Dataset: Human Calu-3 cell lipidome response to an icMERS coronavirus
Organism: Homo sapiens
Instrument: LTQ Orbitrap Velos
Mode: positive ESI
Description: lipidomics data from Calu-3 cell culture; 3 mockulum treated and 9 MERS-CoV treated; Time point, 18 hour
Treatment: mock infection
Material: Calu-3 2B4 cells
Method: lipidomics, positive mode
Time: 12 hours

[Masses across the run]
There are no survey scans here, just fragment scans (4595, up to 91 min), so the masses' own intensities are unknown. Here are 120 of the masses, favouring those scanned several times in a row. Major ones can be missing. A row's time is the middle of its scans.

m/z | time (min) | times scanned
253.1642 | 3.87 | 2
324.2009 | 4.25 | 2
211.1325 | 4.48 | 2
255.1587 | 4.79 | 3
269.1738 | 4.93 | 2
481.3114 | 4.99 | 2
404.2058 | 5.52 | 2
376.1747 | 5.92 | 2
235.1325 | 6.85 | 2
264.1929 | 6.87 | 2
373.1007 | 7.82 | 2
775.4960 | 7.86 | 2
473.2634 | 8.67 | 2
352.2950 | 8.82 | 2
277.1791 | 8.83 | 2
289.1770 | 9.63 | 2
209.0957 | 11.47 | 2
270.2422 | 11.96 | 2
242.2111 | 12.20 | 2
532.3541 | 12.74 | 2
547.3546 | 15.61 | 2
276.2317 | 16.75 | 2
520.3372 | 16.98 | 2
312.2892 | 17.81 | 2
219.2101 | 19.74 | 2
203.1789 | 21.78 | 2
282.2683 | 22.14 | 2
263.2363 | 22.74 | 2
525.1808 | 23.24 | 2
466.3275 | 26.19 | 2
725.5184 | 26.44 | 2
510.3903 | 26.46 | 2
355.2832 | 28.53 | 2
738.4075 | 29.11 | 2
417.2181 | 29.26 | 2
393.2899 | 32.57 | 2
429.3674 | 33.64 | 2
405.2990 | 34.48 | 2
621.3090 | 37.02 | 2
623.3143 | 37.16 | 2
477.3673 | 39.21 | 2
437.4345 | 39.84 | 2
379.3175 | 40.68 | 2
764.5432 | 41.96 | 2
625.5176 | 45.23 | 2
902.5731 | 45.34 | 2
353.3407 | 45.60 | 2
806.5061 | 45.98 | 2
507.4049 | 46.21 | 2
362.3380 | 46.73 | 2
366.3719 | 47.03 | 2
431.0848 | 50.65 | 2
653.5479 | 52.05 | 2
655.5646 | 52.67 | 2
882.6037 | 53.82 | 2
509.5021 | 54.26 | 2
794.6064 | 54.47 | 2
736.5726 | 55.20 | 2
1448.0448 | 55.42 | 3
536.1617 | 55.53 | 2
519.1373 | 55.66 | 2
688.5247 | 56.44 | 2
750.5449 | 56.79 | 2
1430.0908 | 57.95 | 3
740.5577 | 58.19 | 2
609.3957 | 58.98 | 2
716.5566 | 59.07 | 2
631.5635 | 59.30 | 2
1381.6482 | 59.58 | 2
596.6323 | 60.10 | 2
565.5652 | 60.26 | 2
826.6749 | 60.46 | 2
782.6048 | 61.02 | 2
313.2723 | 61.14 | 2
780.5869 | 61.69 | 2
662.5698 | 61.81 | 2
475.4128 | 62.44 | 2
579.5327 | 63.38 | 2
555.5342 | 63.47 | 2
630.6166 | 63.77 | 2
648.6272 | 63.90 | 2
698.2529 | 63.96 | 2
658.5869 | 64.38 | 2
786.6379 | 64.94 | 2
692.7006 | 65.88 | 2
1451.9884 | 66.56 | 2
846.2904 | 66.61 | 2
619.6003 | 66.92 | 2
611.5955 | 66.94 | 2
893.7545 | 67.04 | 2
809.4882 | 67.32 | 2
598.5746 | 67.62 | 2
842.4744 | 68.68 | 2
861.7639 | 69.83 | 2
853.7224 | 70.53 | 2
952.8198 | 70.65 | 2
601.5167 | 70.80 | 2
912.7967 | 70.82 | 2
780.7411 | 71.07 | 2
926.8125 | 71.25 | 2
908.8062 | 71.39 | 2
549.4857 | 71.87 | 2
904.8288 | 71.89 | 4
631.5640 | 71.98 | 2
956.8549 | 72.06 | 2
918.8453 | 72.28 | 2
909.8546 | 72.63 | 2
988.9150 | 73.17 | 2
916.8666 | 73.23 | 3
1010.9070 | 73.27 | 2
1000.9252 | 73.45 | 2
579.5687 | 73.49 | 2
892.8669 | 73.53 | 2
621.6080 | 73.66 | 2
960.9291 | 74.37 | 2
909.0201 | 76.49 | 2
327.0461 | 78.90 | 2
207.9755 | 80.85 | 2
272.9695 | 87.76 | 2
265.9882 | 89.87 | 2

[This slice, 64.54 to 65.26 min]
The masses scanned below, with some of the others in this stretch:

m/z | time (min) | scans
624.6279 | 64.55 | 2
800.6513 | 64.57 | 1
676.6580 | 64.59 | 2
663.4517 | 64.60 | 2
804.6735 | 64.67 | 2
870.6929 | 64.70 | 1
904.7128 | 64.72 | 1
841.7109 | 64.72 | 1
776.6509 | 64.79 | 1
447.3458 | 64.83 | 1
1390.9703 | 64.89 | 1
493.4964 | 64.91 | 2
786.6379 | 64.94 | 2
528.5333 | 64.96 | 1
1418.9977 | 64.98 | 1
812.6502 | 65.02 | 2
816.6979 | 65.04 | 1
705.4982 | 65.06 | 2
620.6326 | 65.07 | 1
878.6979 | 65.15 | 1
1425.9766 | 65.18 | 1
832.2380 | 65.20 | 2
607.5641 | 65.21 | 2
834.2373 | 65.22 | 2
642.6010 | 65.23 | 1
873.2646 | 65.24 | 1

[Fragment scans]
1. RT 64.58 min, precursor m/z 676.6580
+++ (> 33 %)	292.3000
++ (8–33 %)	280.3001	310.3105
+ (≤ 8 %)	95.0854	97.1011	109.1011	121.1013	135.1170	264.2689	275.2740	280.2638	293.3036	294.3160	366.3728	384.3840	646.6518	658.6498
Likely formula C44H85NO3 ([M+H]+, ion C44H86NO3+).
Peak assignments:
  280.3001 C19H38N+
  292.3000 C20H38N+
  310.3105 C20H40NO+
  658.6498 C44H84NO2+

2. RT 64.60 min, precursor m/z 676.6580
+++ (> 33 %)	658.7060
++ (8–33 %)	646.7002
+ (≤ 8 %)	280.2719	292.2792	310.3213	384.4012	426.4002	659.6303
Reads as inorganic or metal-containing ion. This scan alone may not settle the call.

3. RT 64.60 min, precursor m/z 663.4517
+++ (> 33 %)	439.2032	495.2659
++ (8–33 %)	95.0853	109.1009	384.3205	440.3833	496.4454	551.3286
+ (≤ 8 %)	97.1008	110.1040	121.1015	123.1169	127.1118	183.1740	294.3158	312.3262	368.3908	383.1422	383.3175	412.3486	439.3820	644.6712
Likely formula C42H63O4P ([M+H]+, ion C42H64O4P+).
Peak assignments:
  95.0853 C7H11+
  97.1008 C7H13+
  109.1009 C8H13+
  121.1015 C9H13+
  123.1169 C9H15+
  127.1118 C8H15O+
  183.1740 C12H23O+
  383.1422 C22H24O4P+
  439.2032 C26H32O4P+
  495.2659 C30H40O4P+
  551.3286 C34H48O4P+
Possible structures for C42H63O4P [M+H]+ (probability):
  0.20 Tris(2,4-di-tert-butylphenyl)phosphate, CC(C)(C)c1ccc(OP(=O)(Oc2ccc(C(C)(C)C)cc2C(C)(C)C)Oc2ccc(C(C)(C)C)cc2C(C)(C)C)c(C(C)(C)C)c1
  0.04 tris(2,6-ditert-butylphenyl) phosphate, CC(C)(C)c1cccc(C(C)(C)C)c1OP(=O)(Oc1c(C(C)(C)C)cccc1C(C)(C)C)Oc1c(C(C)(C)C)cccc1C(C)(C)C
  0.04 tris(2,5-ditert-butylphenyl) phosphate, CC(C)(C)c1ccc(C(C)(C)C)c(OP(=O)(Oc2cc(C(C)(C)C)ccc2C(C)(C)C)Oc2cc(C(C)(C)C)ccc2C(C)(C)C)c1
  0.72 other

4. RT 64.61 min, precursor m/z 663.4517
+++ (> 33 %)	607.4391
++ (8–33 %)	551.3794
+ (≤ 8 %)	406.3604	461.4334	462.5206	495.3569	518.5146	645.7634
The ion is C42H64O4P+. This scan alone may not settle the call. Some main peaks are unassigned, so the spectrum may be mixed.

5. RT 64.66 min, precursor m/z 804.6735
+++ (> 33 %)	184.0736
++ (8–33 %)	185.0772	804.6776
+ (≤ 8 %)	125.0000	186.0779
Ion formula probably C46H93NO7P+. The selected precursor is its M+2 isotope peak.

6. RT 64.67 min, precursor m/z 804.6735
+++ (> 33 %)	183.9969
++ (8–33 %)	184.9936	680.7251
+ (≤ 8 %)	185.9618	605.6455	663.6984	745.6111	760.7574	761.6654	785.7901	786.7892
Ion formula probably C46H93NO7P+. The selected precursor is its M+2 isotope peak.

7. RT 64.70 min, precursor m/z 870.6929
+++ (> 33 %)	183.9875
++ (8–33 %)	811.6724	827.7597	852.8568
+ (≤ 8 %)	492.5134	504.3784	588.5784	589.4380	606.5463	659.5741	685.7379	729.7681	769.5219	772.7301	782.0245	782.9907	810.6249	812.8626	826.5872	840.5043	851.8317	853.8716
Ion formula probably C50H97NO8P+.

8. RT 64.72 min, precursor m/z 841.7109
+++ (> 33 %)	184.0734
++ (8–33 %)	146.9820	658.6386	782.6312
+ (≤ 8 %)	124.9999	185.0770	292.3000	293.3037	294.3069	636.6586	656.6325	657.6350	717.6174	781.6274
Probably SM 44:2;O2, C49H97N2O6P, as [M+H]+. This scan alone may not settle the call.
Peak assignments:
  124.9999 C2H6O4P+
  184.0734 C5H15NO4P+
  657.6350 C48H81+

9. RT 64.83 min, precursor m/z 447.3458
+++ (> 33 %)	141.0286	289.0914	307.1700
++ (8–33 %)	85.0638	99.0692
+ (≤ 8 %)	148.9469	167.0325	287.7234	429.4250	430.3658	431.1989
Ion formula probably C28H47O4+. This scan alone may not settle the call. Some main peaks are unassigned, so the spectrum may be mixed.

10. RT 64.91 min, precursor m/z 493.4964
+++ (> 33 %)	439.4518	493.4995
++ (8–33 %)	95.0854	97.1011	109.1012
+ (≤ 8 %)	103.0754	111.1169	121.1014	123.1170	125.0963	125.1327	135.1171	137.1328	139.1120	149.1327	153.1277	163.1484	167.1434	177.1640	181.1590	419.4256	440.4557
Ion formula probably C33H65O2+. This scan alone may not settle the call.
Peak assignments:
  95.0854 C7H11+
  97.1011 C7H13+
  103.0754 C5H11O2+
  109.1012 C8H13+
  111.1169 C8H15+
  121.1014 C9H13+
  123.1170 C9H15+
  125.0963 C8H13O+
  125.1327 C9H17+
  135.1171 C10H15+
  137.1328 C10H17+
  139.1120 C9H15O+
  149.1327 C11H17+
  153.1277 C10H17O+
  163.1484 C12H19+
  167.1434 C11H19O+
  177.1640 C13H21+
  181.1590 C12H21O+
  419.4256 C29H55O+
  439.4518 C29H59O2+
  493.4995 C33H65O2+ (precursor)

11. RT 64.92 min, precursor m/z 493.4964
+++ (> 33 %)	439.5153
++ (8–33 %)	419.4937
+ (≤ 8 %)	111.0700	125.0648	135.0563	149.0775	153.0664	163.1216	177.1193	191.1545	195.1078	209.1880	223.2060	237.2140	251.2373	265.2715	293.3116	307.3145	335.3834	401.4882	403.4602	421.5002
Ion formula probably C33H65O2+. This scan alone may not settle the call. Some main peaks are unassigned, so the spectrum may be mixed.

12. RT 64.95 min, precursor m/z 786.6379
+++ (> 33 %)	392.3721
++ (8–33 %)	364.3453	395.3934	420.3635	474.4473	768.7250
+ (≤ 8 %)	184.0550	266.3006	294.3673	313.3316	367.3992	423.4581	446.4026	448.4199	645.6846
The ion is C45H89NO7P+. This scan alone may not settle the call. Some main peaks are unassigned, so the spectrum may be mixed.

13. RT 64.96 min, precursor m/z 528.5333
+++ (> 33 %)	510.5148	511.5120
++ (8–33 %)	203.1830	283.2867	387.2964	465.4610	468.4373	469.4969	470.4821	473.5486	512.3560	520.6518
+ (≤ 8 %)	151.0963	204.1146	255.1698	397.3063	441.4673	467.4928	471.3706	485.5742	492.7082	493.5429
Ion formula probably C33H70NO3+. This scan alone may not settle the call.

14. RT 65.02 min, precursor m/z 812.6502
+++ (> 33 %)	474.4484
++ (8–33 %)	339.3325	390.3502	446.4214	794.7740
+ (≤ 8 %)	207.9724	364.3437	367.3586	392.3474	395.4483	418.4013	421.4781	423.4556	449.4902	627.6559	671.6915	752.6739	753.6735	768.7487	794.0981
The ion is C47H91NO7P+. This scan alone may not settle the call.

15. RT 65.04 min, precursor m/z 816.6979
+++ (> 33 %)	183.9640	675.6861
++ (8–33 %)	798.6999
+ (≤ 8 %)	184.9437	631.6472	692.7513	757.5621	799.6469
Ion formula probably C47H96N2O6P+. The selected precursor is its M+1 isotope peak.

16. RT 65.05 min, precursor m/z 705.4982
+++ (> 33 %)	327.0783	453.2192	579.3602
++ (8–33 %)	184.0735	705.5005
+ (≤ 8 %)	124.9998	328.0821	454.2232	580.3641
Ion formula probably C45H70O4P+.
Peak assignments:
  327.0783 C18H16O4P+
  453.2192 C27H34O4P+
  579.3602 C36H52O4P+
  705.5005 C45H70O4P+ (precursor)
Possible structures for C45H69O4P [M+H]+ (probability):
  0.09 tris(2-nonylphenyl) phosphate, CCCCCCCCCc1ccccc1OP(=O)(Oc1ccccc1CCCCCCCCC)Oc1ccccc1CCCCCCCCC
  0.07 tris[2-(7-methyloctyl)phenyl] phosphate, CC(C)CCCCCCc1ccccc1OP(=O)(Oc1ccccc1CCCCCCC(C)C)Oc1ccccc1CCCCCCC(C)C
  0.07 tris(4-nonylphenyl) phosphate, CCCCCCCCCc1ccc(OP(=O)(Oc2ccc(CCCCCCCCC)cc2)Oc2ccc(CCCCCCCCC)cc2)cc1
  0.04 CCCCCCC(C)(C)c1ccc(OP(=O)(Oc2ccc(C(C)(C)CCCCCC)cc2)Oc2ccc(C(C)(C)CCCCCC)cc2)cc1 (in silico)
  0.73 other

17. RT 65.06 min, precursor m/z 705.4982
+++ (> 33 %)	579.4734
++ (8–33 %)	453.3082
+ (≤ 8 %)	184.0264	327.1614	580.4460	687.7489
Ion formula probably C45H70O4P+. This scan alone may not settle the call.

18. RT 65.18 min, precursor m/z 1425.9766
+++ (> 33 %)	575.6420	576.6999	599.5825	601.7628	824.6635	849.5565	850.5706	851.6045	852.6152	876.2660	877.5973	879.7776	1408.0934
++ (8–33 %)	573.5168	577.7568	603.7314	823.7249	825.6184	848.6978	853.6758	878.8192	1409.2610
Ion formula probably C79H143O17P2+. This ion alone may not settle the call. Some main peaks are unassigned, so the spectrum may be mixed.

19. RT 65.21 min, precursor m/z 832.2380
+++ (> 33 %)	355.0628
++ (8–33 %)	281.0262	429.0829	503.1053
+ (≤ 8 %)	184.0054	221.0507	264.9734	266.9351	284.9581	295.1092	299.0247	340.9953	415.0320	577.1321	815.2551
Reads as siloxane background ion. This scan alone may not settle the call.

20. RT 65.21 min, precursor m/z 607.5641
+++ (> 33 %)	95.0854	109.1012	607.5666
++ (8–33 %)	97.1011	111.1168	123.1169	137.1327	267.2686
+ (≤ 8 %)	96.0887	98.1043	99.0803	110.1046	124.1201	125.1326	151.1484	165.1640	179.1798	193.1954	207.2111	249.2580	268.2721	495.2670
The ion is C39H75O4+. Likely class: Glycerolipids.
Peak assignments:
  95.0854 C7H11+
  97.1011 C7H13+
  109.1012 C8H13+
  111.1168 C8H15+
  123.1169 C9H15+
  125.1326 C9H17+
  137.1327 C10H17+
  151.1484 C11H19+
  165.1640 C12H21+
  249.2580 C18H33+
  267.2686 C18H35O+
  607.5666 C39H75O4+ (precursor)

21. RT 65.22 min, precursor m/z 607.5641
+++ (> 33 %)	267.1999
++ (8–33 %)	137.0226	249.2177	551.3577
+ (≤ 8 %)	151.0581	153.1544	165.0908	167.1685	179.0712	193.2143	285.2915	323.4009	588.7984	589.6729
The ion is C39H75O4+. This scan alone may not settle the call.

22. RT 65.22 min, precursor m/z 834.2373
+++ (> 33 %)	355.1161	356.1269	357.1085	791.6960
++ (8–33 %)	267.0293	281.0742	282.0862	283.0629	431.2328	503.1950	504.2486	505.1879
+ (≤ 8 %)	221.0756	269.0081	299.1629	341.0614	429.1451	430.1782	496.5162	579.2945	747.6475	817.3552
Reads as siloxane background ion. This scan alone may not settle the call.

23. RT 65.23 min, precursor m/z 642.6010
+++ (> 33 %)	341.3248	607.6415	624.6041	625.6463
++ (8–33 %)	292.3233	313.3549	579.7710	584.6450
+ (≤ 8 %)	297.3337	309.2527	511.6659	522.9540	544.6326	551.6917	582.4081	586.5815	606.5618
Ion formula probably C39H80NO5+.

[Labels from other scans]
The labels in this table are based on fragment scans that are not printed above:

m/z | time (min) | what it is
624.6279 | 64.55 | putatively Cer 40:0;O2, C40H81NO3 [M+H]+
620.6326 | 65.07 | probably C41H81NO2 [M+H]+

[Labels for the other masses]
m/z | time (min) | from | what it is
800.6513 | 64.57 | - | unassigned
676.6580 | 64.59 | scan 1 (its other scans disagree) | probably C44H85NO3 [M+H]+
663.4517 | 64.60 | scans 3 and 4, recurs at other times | probably C42H63O4P [M+H]+ (perhaps background, or a peak's tail)
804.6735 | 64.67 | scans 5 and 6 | perhaps an isotope peak of C46H93NO7P+
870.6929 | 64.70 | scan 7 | tentatively C50H97NO8P+
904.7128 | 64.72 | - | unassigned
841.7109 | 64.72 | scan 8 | likely SM 44:2;O2, C49H97N2O6P [M+H]+
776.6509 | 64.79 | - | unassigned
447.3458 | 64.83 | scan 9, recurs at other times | tentatively C28H47O4+ (the spectrum may be mixed) (perhaps background, or a peak's tail)
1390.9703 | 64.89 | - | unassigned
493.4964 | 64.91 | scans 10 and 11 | tentatively C33H65O2+
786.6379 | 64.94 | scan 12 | probably C45H89NO7P+ (the spectrum may be mixed)
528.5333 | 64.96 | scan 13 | tentatively C33H70NO3+
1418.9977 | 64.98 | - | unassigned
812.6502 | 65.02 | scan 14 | probably C47H91NO7P+
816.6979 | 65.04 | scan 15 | perhaps an isotope peak of C47H96N2O6P+
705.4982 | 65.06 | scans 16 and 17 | tentatively C45H70O4P+
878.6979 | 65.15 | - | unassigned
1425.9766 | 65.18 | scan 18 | tentatively C79H143O17P2+ (the spectrum may be mixed)
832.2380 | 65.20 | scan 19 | probably a siloxane background ion
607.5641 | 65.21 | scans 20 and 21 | C39H75O4+
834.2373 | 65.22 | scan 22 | probably a siloxane background ion
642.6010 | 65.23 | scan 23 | tentatively C39H80NO5+
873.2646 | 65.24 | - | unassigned